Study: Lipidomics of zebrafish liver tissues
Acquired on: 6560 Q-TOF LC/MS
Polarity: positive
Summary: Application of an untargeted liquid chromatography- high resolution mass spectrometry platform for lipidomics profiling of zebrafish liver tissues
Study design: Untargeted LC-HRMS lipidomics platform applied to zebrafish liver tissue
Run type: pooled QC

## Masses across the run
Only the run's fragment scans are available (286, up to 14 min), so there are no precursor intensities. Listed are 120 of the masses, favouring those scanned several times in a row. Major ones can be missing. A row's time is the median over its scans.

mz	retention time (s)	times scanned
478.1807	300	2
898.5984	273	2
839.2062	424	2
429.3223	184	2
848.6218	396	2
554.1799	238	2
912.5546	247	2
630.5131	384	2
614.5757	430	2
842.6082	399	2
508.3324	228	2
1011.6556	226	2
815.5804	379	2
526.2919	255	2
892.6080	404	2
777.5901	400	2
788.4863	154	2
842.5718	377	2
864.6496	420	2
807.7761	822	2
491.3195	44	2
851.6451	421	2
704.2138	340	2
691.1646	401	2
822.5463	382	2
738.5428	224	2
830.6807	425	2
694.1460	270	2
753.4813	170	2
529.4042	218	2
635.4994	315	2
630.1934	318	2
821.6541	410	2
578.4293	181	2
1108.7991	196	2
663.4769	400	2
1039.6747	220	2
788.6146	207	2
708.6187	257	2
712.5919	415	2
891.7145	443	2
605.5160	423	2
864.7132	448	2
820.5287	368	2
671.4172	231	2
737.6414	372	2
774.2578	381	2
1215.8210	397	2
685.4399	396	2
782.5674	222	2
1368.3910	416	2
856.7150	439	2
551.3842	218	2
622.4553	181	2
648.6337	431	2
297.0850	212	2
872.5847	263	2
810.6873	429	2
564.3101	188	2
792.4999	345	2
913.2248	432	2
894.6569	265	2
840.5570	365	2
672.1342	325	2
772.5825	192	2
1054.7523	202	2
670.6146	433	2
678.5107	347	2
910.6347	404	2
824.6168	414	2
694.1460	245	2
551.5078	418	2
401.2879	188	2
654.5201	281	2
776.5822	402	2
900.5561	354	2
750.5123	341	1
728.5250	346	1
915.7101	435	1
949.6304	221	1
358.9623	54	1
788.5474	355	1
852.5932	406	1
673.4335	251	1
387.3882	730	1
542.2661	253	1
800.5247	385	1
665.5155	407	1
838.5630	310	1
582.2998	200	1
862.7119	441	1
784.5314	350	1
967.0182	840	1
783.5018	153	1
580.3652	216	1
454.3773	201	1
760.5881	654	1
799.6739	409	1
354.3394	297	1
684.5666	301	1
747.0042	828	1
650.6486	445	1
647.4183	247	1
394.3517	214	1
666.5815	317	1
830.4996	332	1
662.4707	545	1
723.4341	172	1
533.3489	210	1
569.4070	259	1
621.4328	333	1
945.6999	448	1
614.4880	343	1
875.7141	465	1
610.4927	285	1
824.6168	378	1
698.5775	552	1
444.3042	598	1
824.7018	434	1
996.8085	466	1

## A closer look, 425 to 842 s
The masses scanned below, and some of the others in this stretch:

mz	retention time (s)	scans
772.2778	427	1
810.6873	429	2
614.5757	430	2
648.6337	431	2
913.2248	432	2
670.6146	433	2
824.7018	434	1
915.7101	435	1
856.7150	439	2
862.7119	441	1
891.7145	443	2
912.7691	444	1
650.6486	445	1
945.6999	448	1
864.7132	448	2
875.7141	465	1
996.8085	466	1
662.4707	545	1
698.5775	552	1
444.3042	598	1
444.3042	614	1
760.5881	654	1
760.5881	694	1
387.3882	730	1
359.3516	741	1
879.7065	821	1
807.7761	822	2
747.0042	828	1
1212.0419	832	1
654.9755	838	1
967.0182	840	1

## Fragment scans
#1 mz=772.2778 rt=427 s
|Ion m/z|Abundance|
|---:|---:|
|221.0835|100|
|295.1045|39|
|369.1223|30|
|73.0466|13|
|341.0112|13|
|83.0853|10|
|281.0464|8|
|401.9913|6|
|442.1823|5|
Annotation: Likely siloxane background ion. Estimated probability 0.95.

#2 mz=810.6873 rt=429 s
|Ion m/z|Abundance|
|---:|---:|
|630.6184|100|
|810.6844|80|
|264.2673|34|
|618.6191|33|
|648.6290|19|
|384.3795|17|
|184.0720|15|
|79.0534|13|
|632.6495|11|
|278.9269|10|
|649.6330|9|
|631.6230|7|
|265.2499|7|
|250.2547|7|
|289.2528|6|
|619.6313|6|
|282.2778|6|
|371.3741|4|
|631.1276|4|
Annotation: [M+H]+ of HexCer 18:1;O2/24:1, C48H91NO8 (rule-based lipid annotation).
Annotated peaks: 79.0534 = C6H7+; 264.2673 = C18H34N+; 282.2778 = C18H36NO+; 289.2528 = C20H33O+; 618.6191 = C41H80NO2+ (C7H12O6 lost); 630.6184 = C42H80NO2+ (C6H12O6 lost); 648.6290 = C42H82NO3+ (C6H10O5 lost); 810.6844 = C48H92NO8+ precursor

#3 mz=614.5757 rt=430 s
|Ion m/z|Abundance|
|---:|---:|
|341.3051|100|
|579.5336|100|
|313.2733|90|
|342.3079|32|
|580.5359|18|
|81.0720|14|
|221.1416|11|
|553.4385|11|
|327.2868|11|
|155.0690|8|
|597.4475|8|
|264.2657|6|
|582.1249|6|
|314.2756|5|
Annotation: Lipid: DG 16:0_18:0 (C37H72O5, [M+NH4]+).
Annotated peaks: 155.0690 = C8H11O3+; 313.2733 = C19H37O3+; 327.2868 = C20H39O3+; 341.3051 = C21H41O3+; 579.5336 = C37H71O4+ (H2O + NH3 lost)

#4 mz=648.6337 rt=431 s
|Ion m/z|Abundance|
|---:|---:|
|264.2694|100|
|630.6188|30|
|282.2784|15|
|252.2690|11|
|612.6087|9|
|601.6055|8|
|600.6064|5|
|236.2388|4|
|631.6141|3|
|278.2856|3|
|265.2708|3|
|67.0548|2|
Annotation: Cer 18:1;O2/24:1, C42H81NO3, [M+H]+; ceramide by its class-specific fragments.
Annotated peaks: 252.2690 = C17H34N+; 264.2694 = C18H34N+; 282.2784 = C18H36NO+; 600.6064 = C41H78NO+ (CH4O2 lost); 612.6087 = C42H78NO+ (2 H2O lost); 630.6188 = C42H80NO2+ (H2O lost)

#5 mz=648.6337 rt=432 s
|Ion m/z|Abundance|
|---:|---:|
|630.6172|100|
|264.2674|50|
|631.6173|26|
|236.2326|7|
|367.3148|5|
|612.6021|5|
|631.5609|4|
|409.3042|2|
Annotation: Tentatively the lipid Cer 42:2;O2 (C42H81NO3, [M+H]+). Estimated probability 0.54.
Annotated peaks: 264.2674 = C18H34N+; 630.6172 = C42H80NO2+ (H2O lost)

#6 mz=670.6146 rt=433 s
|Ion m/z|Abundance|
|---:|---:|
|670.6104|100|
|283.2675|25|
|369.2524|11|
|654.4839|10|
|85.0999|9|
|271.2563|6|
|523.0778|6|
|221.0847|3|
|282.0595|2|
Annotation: Elutes with scan 4, and together they fit one molecule, C42H81NO3, as [M+H]+ there and [M+Na]+ here. So this ion is probably C42H81NNaO3+.

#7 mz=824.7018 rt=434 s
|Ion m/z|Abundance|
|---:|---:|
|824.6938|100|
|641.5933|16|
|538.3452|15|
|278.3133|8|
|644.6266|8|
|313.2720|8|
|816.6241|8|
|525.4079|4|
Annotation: Ion formula probably C49H94NO8+. A better scan would help confirm this.

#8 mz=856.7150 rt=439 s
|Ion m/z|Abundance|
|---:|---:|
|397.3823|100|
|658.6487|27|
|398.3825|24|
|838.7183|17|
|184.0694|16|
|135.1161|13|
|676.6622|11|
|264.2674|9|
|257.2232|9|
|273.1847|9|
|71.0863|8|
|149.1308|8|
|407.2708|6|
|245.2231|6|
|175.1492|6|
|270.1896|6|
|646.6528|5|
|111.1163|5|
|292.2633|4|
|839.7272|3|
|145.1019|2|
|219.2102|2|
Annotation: Small ions: 135.1161 C10H15+, 71.0863 C5H11+.

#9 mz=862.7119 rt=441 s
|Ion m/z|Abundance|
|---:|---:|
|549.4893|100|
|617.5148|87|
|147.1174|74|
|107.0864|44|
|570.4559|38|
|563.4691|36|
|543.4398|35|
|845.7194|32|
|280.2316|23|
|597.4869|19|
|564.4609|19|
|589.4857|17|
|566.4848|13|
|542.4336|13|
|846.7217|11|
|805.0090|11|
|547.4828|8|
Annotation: Small ions: 147.1174 C11H15+, 107.0864 C8H11+.

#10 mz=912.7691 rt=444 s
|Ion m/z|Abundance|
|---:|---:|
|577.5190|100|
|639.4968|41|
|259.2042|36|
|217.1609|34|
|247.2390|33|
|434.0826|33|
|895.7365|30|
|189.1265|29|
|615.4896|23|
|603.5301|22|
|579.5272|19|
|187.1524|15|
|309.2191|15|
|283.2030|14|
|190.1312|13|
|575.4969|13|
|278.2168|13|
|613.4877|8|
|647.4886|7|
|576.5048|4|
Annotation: Ion formula probably C57H102NO7+. A better scan would help confirm this. Estimated probability 0.87.
Annotated peaks: 189.1265 = C13H17O+; 259.2042 = C18H27O+; 309.2191 = C22H29O+; 577.5190 = C37H69O4+; 603.5301 = C39H71O4+; 639.4968 = C41H67O5+; 647.4886 = C39H67O7+; 895.7365 = C57H99O7+ (NH3 lost)

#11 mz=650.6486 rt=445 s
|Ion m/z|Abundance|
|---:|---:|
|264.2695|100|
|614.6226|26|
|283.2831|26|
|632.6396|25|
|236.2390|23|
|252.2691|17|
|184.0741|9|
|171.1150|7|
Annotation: Tentatively the lipid Cer 42:1;O2 (C42H83NO3, [M+H]+). A better scan would help confirm this. Estimated probability 0.50.
Annotated peaks: 252.2691 = C17H34N+; 264.2695 = C18H34N+; 614.6226 = C42H80NO+ (2 H2O lost)

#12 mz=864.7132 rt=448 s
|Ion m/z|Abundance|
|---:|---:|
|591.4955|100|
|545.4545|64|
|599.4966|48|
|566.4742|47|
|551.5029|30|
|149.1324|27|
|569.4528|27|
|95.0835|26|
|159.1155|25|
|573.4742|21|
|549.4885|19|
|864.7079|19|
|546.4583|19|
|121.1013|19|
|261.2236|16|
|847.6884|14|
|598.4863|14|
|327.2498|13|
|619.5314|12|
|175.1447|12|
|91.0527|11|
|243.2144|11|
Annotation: Ion formula C55H94NO6+; adduct and structure open. Estimated probability 0.95. Likely class: Glycerolipids.
Annotated peaks: 121.1013 = C9H13+; 149.1324 = C11H17+; 545.4545 = C35H61O4+; 549.4885 = C35H65O4+; 551.5029 = C35H67O4+; 566.4742 = C34H64NO5+; 569.4528 = C37H61O4+; 573.4742 = C36H63NO4+•; 591.4955 = C37H67O5+; 598.4863 = C38H64NO4+; 864.7079 = C55H94NO6+ precursor

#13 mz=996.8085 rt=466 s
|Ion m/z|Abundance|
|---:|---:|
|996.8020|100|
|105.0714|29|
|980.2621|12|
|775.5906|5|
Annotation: Ion formula C65H106NO6+; adduct and structure open. A better scan would help confirm this.

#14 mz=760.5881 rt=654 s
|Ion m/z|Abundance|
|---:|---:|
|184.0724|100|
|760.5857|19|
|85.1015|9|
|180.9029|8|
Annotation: C42H83NO8P+; most likely C42H82NO8P as [M+H]+. No structure assigned. Estimated probability 0.89. Likely class: Glycerophospholipids.
Annotated peaks: 85.1015 = C6H13+; 184.0724 = C5H15NO4P+; 760.5857 = C42H83NO8P+ precursor

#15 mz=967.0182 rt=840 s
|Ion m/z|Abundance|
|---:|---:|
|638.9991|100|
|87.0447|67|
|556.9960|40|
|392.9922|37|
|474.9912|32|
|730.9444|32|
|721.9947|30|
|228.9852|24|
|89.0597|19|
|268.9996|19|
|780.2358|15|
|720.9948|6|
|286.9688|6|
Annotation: Small ions: 89.0597 C4H9O2+, 87.0447 C4H7O2+. Commonly read as 89.0597 (polyethylene glycol unit), though other structures fit.

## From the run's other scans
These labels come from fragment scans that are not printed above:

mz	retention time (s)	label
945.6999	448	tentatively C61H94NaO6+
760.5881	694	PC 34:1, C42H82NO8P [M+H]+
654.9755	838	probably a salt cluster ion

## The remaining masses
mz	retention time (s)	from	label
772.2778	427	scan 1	probably a siloxane background ion
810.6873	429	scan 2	HexCer 18:1;O2/24:1, C48H91NO8 [M+H]+
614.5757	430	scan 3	DG 16:0_18:0, C37H72O5 [M+NH4]+
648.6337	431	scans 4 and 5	Cer 18:1;O2/24:1, C42H81NO3 [M+H]+
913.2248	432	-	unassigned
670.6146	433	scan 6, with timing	probably [M+Na]+ of the molecule that gives 648.6337 (Cer 18:1;O2/24:1)
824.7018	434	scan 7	tentatively C49H94NO8+
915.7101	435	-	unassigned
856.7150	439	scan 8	unassigned
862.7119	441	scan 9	unassigned
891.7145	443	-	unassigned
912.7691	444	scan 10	tentatively C57H102NO7+
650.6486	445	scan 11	tentatively Cer 42:1;O2, C42H83NO3 [M+H]+
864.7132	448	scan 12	C55H94NO6+
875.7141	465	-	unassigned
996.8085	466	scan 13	probably C65H106NO6+
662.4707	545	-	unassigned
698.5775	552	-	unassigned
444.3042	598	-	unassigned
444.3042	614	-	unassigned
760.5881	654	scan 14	probably C42H82NO8P [M+H]+
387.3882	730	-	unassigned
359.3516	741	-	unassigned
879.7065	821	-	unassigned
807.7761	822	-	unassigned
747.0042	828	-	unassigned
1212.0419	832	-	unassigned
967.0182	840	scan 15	unassigned

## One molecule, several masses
- At 431 s, 2 masses probably come from one molecule, Cer 18:1;O2/24:1 (C42H81NO3): 648.6337 [M+H]+ and 670.6146 [M+Na]+.